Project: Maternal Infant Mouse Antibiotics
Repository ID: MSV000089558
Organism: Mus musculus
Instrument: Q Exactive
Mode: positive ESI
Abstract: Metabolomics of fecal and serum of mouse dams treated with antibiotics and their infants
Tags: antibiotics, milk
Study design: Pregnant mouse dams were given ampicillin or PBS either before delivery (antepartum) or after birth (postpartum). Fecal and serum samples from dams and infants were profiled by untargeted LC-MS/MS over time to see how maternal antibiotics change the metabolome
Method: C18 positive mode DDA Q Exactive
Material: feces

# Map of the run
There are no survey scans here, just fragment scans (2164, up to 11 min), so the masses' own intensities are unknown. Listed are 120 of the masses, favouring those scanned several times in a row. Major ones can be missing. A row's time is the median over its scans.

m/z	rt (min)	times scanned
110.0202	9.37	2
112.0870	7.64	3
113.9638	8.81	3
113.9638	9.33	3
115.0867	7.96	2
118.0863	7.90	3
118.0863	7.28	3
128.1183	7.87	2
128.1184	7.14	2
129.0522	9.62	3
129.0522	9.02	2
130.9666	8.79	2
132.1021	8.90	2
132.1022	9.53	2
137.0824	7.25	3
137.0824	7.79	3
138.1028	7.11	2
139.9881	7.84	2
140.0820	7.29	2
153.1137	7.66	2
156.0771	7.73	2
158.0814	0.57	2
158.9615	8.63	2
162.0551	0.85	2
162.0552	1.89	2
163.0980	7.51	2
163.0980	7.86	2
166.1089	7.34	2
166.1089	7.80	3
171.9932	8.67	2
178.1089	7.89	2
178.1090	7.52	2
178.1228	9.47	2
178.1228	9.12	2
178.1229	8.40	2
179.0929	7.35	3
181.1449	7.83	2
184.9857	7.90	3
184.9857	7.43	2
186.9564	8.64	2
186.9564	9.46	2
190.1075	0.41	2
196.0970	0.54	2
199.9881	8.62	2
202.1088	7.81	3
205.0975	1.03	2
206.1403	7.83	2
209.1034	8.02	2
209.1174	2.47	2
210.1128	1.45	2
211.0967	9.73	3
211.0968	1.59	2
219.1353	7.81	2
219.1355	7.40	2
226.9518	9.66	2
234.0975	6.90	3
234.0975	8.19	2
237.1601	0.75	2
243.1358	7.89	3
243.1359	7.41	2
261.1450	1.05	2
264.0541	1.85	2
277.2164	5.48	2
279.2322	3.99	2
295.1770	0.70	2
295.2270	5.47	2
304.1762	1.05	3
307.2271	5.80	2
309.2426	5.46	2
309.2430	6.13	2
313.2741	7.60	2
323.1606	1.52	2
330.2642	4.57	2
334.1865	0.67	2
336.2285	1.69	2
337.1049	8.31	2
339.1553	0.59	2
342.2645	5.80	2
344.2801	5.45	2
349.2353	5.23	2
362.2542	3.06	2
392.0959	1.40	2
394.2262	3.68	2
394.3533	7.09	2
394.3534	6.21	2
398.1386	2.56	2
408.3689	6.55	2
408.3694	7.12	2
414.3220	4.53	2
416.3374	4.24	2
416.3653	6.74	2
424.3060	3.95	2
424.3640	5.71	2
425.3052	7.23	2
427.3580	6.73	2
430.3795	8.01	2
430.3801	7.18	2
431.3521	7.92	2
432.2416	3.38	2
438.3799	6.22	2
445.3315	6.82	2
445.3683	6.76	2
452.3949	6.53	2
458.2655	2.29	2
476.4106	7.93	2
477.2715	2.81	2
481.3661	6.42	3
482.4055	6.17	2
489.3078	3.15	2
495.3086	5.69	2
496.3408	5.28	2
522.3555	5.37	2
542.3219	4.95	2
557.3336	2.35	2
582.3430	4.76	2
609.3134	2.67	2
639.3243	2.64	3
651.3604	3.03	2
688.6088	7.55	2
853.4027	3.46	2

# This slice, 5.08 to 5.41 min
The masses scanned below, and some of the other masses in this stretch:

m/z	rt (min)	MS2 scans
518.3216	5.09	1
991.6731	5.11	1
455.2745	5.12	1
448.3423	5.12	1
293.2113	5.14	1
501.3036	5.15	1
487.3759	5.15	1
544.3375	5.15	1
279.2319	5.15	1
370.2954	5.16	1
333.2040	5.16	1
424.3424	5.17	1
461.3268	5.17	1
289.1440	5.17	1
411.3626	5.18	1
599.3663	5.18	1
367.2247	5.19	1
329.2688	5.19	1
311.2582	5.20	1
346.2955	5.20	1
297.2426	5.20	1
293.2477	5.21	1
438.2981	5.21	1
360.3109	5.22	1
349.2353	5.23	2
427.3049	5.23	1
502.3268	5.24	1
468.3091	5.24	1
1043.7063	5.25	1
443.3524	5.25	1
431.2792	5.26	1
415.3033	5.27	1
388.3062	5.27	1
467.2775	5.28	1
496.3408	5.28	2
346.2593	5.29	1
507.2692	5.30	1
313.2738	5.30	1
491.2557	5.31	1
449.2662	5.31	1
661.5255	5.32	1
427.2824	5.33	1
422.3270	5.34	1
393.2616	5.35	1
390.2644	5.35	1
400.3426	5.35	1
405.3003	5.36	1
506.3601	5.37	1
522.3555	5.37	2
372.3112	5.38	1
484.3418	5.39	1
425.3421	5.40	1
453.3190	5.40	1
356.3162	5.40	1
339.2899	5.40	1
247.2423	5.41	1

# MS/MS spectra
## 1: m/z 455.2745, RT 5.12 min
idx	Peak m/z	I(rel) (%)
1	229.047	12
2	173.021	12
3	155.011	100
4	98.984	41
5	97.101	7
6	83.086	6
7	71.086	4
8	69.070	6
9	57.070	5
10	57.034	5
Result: Fragments with one fitting formula: 97.101 C7H13+, 83.086 C6H11+, 69.070 C5H9+, 57.070 C4H9+.

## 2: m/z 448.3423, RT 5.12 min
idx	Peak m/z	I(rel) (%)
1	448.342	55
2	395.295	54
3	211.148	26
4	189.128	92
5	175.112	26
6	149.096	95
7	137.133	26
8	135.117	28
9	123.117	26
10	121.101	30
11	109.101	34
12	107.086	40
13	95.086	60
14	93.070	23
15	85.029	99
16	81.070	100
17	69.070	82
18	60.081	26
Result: The ion is C27H46NO4+. Confidence 1.00.
Assigned peaks:
60.081 C3H10N+
69.070 C5H9+
81.070 C6H9+
85.029 C4H5O2+
93.070 C7H9+
95.086 C7H11+
107.086 C8H11+
109.101 C8H13+
123.117 C9H15+
135.117 C10H15+
137.133 C10H17+
149.096 C10H13O+
175.112 C12H15O+
189.128 C13H17O+
211.148 C16H19+
395.295 C27H39O2+ (loss of 2 H2O + NH3)
448.342 C27H46NO4+ precursor

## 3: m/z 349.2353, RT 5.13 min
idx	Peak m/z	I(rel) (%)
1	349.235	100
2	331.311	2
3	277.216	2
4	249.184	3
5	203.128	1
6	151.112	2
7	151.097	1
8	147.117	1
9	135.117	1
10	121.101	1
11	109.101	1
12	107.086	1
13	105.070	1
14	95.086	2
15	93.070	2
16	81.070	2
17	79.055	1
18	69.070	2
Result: Tentative composition C19H34NaO4+. This scan alone may not settle the call. Confidence 0.73.
Assigned peaks:
69.070 C5H9+
79.055 C6H7+
81.070 C6H9+
93.070 C7H9+
95.086 C7H11+
105.070 C8H9+
107.086 C8H11+
109.101 C8H13+
135.117 C10H15+
147.117 C11H15+
151.097 C6H15O4+
151.112 C10H15O+
203.128 C10H19O4+
249.184 C16H25O2+
277.216 C18H29O2+
349.235 C19H34NaO4+ precursor

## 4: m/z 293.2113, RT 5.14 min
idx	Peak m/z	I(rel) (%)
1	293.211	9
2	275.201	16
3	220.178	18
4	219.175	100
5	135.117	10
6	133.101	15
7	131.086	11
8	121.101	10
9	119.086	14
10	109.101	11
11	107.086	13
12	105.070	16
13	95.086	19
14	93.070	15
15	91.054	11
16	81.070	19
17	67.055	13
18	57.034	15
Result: The ion is C18H29O3+. Confidence 1.00.
Assigned peaks:
57.034 C3H5O+
67.055 C5H7+
81.070 C6H9+
91.054 C7H7+
93.070 C7H9+
95.086 C7H11+
105.070 C8H9+
107.086 C8H11+
109.101 C8H13+
119.086 C9H11+
131.086 C10H11+
133.101 C10H13+
135.117 C10H15+
219.175 C15H23O+ (loss of C3H6O2)
275.201 C18H27O2+ (loss of H2O)
293.211 C18H29O3+ precursor

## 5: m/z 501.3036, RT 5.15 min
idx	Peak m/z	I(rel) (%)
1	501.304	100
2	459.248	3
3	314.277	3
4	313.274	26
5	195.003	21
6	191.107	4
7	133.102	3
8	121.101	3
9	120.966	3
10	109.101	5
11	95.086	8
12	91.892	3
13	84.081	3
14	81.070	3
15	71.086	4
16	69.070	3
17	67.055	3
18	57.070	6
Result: Fragments with one fitting formula: 133.102 C10H13+, 109.101 C8H13+, 95.086 C7H11+, 84.081 C5H10N+, 81.070 C6H9+, 71.086 C5H11+, 69.070 C5H9+, 67.055 C5H7+, 57.070 C4H9+.

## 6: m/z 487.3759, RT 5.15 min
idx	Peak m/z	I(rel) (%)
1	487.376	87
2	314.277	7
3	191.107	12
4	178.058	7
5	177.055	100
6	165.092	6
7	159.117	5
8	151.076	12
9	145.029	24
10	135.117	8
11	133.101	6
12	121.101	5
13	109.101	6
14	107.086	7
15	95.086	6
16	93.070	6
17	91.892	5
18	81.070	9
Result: Fragments with one fitting formula: 165.092 C10H13O2+, 159.117 C12H15+, 151.076 C9H11O2+, 135.117 C10H15+, 133.101 C10H13+, 109.101 C8H13+, 107.086 C8H11+, 95.086 C7H11+, 93.070 C7H9+, 81.070 C6H9+.

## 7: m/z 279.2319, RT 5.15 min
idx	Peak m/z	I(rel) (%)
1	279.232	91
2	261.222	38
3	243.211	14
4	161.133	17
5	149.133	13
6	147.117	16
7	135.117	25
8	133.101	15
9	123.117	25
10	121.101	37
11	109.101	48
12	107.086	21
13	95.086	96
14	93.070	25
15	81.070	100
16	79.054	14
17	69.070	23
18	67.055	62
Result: The ion is C18H31O2+. Confidence 1.00. Likely class: Fatty Acyls.
Assigned peaks:
67.055 C5H7+
69.070 C5H9+
79.054 C6H7+
81.070 C6H9+
93.070 C7H9+
95.086 C7H11+
107.086 C8H11+
109.101 C8H13+
123.117 C9H15+
133.101 C10H13+
135.117 C10H15+
147.117 C11H15+
149.133 C11H17+
161.133 C12H17+
243.211 C18H27+ (loss of 2 H2O)
261.222 C18H29O+ (loss of H2O)
279.232 C18H31O2+ precursor

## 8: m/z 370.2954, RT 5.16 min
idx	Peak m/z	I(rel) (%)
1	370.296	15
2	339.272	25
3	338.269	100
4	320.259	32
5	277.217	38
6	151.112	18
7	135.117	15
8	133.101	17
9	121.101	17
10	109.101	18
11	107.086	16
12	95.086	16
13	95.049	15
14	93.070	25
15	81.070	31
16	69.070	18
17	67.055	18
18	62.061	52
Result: The ion is C21H40NO4+. Confidence 1.00.
Assigned peaks:
62.061 C2H8NO+
67.055 C5H7+
69.070 C5H9+
81.070 C6H9+
93.070 C7H9+
95.049 C6H7O+
95.086 C7H11+
107.086 C8H11+
109.101 C8H13+
133.101 C10H13+
135.117 C10H15+
151.112 C10H15O+
277.217 C18H29O2+
320.259 C20H34NO2+
338.269 C20H36NO3+ (loss of CH4O)
370.296 C21H40NO4+ precursor

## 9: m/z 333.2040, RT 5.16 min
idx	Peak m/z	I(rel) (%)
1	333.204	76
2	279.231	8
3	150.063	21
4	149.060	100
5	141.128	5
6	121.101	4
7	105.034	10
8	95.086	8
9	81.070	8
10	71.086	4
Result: Tentative composition C18H30NaO4+. The call may need more than this one scan. Confidence 0.60.
Assigned peaks:
71.086 C5H11+
81.070 C6H9+
95.086 C7H11+
105.034 C7H5O+
141.128 C9H17O+
149.060 C9H9O2+
333.204 C18H30NaO4+ precursor

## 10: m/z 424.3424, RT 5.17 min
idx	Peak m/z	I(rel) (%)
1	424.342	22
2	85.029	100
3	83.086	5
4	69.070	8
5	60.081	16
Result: The ion is C25H46NO4+. Confidence 1.00.
Assigned peaks:
60.081 C3H10N+
69.070 C5H9+
83.086 C6H11+
85.029 C4H5O2+
424.342 C25H46NO4+ precursor

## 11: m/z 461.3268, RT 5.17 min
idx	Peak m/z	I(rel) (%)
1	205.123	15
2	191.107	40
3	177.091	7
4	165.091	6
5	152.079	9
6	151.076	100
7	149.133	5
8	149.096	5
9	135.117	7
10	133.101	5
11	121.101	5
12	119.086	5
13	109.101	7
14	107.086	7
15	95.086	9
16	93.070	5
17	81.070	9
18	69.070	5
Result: The ion is C28H45O5+. Confidence 0.98.
Assigned peaks:
69.070 C5H9+
81.070 C6H9+
93.070 C7H9+
95.086 C7H11+
107.086 C8H11+
109.101 C8H13+
119.086 C9H11+
133.101 C10H13+
135.117 C10H15+
149.096 C10H13O+
149.133 C11H17+
151.076 C9H11O2+
165.091 C10H13O2+
177.091 C11H13O2+
191.107 C12H15O2+
205.123 C13H17O2+

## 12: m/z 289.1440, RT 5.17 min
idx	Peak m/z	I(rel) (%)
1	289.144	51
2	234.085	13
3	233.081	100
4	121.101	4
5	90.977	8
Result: C17H21O4+; most likely C17H20O4 as [M+H]+. No structure assigned. Confidence 0.95.
Assigned peaks:
233.081 C13H13O4+ (loss of C4H8)
289.144 C17H21O4+ precursor

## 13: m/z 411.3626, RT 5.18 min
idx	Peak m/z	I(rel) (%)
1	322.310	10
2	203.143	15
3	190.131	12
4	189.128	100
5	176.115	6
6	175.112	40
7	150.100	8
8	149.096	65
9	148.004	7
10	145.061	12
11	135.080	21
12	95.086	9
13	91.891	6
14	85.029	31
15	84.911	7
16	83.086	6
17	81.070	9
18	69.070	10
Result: Tentatively CC(C)=CCCC(C)CCCC(C)=CCCC1(C)CCc2cc(C)c(C)c(C)c2O1 or a related isomer (C29H46O, [M+H]+). Confidence 0.50. Likely class: Prenol lipids.
Assigned peaks:
69.070 C5H9+
81.070 C6H9+
83.086 C6H11+
95.086 C7H11+
135.080 C9H11O+
149.096 C10H13O+
175.112 C12H15O+
189.128 C13H17O+
203.143 C14H19O+
Ranked candidates:
CC(C)=CCCC(C)CCCC(C)=CCCC1(C)CCc2cc(C)c(C)c(C)c2O1 as [M+H]+ (0.09)
CC(C)=CCCC(C)CCCC(C)CCCC1(C)CCc2c(C)c(O)c(C)c(C)c2O1 as [M+H-H2O]+ (0.06)
CC(C)=CCCC(C)CCCC(C)=CCCC1(C)CCc2c(C)cc(C)c(C)c2O1 as [M+H]+ (in silico) (0.03)
something else (0.82)

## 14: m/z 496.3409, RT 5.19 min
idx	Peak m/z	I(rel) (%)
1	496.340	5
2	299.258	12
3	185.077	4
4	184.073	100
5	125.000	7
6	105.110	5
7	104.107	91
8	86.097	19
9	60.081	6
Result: [M+H]+ of LPC 16:0, C24H50NO7P (rule-based lipid annotation).
Assigned peaks:
60.081 C3H10N+
86.097 C5H12N+
104.107 C5H14NO+
125.000 C2H6O4P+
184.073 C5H15NO4P+
299.258 C18H35O3+
496.340 C24H51NO7P+ precursor

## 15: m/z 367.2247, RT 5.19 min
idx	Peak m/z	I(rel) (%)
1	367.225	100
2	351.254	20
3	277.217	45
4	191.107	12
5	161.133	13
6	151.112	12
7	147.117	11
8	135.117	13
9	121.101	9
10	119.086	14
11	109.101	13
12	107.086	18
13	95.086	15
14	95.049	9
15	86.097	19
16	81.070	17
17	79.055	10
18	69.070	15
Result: Fragments with one fitting formula: 161.133 C12H17+, 151.112 C10H15O+, 147.117 C11H15+, 135.117 C10H15+, 119.086 C9H11+, 109.101 C8H13+, 107.086 C8H11+, 95.086 C7H11+, 95.049 C6H7O+, 86.097 C5H12N+, 81.070 C6H9+, 79.055 C6H7+, 69.070 C5H9+.

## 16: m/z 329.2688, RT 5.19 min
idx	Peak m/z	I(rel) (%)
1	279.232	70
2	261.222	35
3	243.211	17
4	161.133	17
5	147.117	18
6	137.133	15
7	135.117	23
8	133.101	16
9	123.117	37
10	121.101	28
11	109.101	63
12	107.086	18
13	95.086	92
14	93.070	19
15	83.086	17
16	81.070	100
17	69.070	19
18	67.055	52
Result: C19H37O4+; most likely C19H36O4 as [M+H]+. No structure assigned. Confidence 0.86.
Assigned peaks:
67.055 C5H7+
69.070 C5H9+
81.070 C6H9+
83.086 C6H11+
93.070 C7H9+
95.086 C7H11+
107.086 C8H11+
109.101 C8H13+
123.117 C9H15+
133.101 C10H13+
135.117 C10H15+
137.133 C10H17+
147.117 C11H15+
161.133 C12H17+
243.211 C18H27+
261.222 C18H29O+
279.232 C18H31O2+

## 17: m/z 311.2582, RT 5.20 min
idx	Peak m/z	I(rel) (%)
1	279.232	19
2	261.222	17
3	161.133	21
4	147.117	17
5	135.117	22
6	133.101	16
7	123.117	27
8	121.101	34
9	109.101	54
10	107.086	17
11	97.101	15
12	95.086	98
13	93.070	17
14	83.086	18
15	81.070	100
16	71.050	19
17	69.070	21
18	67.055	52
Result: Elutes with scan 16, and together they fit one molecule, C19H36O4, as [M+H]+ there and [M+H-H2O]+ here. That would make the ion C19H35O3+.
Assigned peaks:
67.055 C5H7+
69.070 C5H9+
71.050 C4H7O+
81.070 C6H9+
83.086 C6H11+
93.070 C7H9+
95.086 C7H11+
97.101 C7H13+
107.086 C8H11+
109.101 C8H13+
123.117 C9H15+
133.101 C10H13+
135.117 C10H15+
147.117 C11H15+
161.133 C12H17+
261.222 C18H29O+
279.232 C18H31O2+ (loss of CH4O)

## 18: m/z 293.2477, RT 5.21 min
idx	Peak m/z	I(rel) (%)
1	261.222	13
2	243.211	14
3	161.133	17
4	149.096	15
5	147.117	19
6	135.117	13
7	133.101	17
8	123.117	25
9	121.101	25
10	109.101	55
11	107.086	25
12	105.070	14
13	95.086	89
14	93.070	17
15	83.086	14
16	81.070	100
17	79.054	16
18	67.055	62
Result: A weak lead: FA 18:3 methyl ester, C19H32O2, [M+H]+. Confidence 0.83.
Assigned peaks:
67.055 C5H7+
79.054 C6H7+
81.070 C6H9+
83.086 C6H11+
93.070 C7H9+
95.086 C7H11+
105.070 C8H9+
107.086 C8H11+
109.101 C8H13+
123.117 C9H15+
133.101 C10H13+
135.117 C10H15+
147.117 C11H15+
149.096 C10H13O+
161.133 C12H17+
243.211 C18H27+
261.222 C18H29O+ (loss of CH4O)

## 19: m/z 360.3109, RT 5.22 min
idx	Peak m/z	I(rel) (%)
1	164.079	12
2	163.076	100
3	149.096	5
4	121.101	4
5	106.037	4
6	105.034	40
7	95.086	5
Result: The ion is C20H42NO4+. This ion alone may not settle the call.

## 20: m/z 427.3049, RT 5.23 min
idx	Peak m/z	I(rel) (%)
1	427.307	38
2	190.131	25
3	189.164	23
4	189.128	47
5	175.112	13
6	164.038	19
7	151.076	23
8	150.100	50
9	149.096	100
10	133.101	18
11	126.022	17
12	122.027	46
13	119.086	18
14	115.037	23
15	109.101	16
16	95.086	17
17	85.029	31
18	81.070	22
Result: C22H44NaO6+; most likely C22H44O6 as [M+Na]+. No structure assigned. This scan alone may not settle the call. Confidence 0.77.
Assigned peaks:
81.070 C6H9+
85.029 C4H5O2+
95.086 C7H11+
109.101 C8H13+
115.037 C3H8NaO3+
119.086 C9H11+
133.101 C10H13+
149.096 C10H13O+
151.076 C9H11O2+
175.112 C12H15O+
189.128 C13H17O+
189.164 C14H21+
427.307 C22H44NaO6+ precursor

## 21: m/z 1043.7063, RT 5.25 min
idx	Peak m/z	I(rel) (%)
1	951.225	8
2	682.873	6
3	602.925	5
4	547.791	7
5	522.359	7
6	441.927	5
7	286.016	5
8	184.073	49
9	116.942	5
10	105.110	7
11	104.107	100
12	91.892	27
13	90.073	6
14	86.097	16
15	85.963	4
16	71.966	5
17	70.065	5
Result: Lipid LPC 18:1 (C26H52NO7P, [2M+H]+); chains and positions are not fixed. This ion alone may not settle the call. Confidence 0.91.
Assigned peaks:
70.065 C4H8N+
86.097 C5H12N+
104.107 C5H14NO+
184.073 C5H15NO4P+

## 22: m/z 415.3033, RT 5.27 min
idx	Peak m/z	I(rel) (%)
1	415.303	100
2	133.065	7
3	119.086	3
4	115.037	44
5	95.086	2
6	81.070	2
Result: C21H44NaO6+; most likely C21H44O6 as [M+Na]+. No structure assigned. This scan alone may not settle the call. Confidence 0.87.
Assigned peaks:
81.070 C6H9+
95.086 C7H11+
115.037 C3H8NaO3+
119.086 C9H11+
133.065 C9H9O+
415.303 C21H44NaO6+ precursor

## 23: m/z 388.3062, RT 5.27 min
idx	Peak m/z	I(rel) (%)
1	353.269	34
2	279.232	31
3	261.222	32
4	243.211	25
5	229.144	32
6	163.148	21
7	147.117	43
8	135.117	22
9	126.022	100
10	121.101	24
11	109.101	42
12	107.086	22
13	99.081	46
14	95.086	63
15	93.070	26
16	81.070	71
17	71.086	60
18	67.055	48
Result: The ion is C21H42NO5+. Confidence 1.00.
Assigned peaks:
67.055 C5H7+
71.086 C5H11+
81.070 C6H9+
93.070 C7H9+
95.086 C7H11+
99.081 C6H11O+
107.086 C8H11+
109.101 C8H13+
135.117 C10H15+
147.117 C11H15+
163.148 C12H19+
229.144 C12H21O4+
243.211 C18H27+
261.222 C18H29O+
279.232 C18H31O2+
353.269 C21H37O4+ (loss of H2O + NH3)

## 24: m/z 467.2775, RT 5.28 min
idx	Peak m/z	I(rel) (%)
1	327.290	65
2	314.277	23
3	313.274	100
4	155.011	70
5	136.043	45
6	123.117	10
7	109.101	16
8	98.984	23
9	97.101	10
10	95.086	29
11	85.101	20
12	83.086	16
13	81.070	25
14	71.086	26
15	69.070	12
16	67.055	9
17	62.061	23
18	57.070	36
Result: Tentative composition C22H44O8P+. Confidence 0.68.
Assigned peaks:
57.070 C4H9+
67.055 C5H7+
69.070 C5H9+
71.086 C5H11+
81.070 C6H9+
83.086 C6H11+
85.101 C6H13+
95.086 C7H11+
97.101 C7H13+
98.984 H4O4P+
109.101 C8H13+
123.117 C9H15+
155.011 C3H8O5P+
313.274 C19H37O3+
327.290 C20H39O3+

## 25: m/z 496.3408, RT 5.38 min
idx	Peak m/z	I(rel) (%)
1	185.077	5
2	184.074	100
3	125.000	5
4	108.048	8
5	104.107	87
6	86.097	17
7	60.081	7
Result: Level 3: LPC 16:0 | C24H50NO7P | [M+H]+.
Assigned peaks:
60.081 C3H10N+
86.097 C5H12N+
104.107 C5H14NO+
125.000 C2H6O4P+
184.074 C5H15NO4P+

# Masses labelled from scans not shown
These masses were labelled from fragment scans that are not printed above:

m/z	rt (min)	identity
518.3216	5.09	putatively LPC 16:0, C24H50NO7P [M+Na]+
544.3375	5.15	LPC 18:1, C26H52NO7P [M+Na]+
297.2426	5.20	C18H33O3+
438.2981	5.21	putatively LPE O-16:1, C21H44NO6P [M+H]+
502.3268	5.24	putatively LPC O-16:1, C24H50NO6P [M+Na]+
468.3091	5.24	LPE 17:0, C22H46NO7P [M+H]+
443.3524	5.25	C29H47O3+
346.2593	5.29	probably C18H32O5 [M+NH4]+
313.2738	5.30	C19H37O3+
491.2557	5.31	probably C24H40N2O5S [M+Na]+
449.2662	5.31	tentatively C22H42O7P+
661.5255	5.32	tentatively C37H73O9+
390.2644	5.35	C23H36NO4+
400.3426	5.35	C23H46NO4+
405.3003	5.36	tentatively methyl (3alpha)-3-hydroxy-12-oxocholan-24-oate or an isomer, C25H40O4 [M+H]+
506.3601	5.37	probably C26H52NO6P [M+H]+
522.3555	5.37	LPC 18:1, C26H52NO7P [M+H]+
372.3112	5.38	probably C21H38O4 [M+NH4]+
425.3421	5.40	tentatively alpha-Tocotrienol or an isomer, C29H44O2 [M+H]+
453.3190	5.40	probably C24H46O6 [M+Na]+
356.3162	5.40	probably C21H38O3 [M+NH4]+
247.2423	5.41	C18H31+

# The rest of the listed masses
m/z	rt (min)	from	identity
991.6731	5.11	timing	probably [2M+H]+ of the molecule that gives 518.3216 (putatively LPC 16:0)
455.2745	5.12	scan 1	unknown
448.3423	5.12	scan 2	C27H46NO4+
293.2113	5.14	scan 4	C18H29O3+
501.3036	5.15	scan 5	unknown
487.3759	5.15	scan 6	unknown
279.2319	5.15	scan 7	C18H31O2+
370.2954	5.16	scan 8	C21H40NO4+
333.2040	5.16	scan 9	tentatively C18H30NaO4+
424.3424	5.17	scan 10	C25H46NO4+
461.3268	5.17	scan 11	C28H45O5+
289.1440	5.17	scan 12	probably C17H20O4 [M+H]+
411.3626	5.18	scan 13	tentatively CC(C)=CCCC(C)CCCC(C)=CCCC1(C)CCc2cc(C)c(C)c(C)c2O1 or an isomer, C29H46O [M+H]+
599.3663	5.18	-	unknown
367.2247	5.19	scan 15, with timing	probably [M+K]+ of the molecule that gives 329.2688 (C19H36O4)
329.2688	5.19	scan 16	probably C19H36O4 [M+H]+
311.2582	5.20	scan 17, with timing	probably [M+H-H2O]+ of the molecule that gives 329.2688 (C19H36O4)
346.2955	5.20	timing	probably [M+NH4]+ of the molecule that gives 329.2688 (C19H36O4)
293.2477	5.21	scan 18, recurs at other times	tentatively FA 18:3 methyl ester, C19H32O2 [M+H]+ (perhaps background, or a peak's tail)
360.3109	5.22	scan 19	probably C20H42NO4+
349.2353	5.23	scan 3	tentatively C19H34NaO4+
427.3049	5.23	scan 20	probably C22H44O6 [M+Na]+
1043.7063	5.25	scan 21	likely LPC 18:1, C26H52NO7P [2M+H]+
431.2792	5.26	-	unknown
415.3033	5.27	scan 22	probably C21H44O6 [M+Na]+
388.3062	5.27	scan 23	C21H42NO5+
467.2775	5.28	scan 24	tentatively C22H44O8P+
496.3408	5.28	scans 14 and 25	LPC 16:0, C24H50NO7P [M+H]+
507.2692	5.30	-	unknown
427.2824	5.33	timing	probably [M+Na]+ of the molecule that gives 405.3003 (C25H40O4)
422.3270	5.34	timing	probably [M+NH4]+ of the molecule that gives 405.3003 (C25H40O4)
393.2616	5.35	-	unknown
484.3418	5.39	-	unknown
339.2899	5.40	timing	probably [M+H]+ of the molecule that gives 356.3162 (C21H38O3)

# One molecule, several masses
- At 5.09 min, 2 masses probably come from one molecule, putatively LPC 16:0 (C24H50NO7P): 518.3216 [M+Na]+ and 991.6731 [2M+H]+.
- At 5.19 min, 4 masses probably come from one molecule, C19H36O4: 329.2688 [M+H]+, 346.2955 [M+NH4]+, 367.2247 [M+K]+ and 311.2582 [M+H-H2O]+.
- At 5.36 min, 3 masses probably come from one molecule, tentatively methyl (3alpha)-3-hydroxy-12-oxocholan-24-oate or an isomer (C25H40O4): 405.3003 [M+H]+, 427.2824 [M+Na]+ and 422.3270 [M+NH4]+.
- At 5.40 min, 2 masses probably come from one molecule, C21H38O3: 356.3162 [M+NH4]+ and 339.2899 [M+H]+.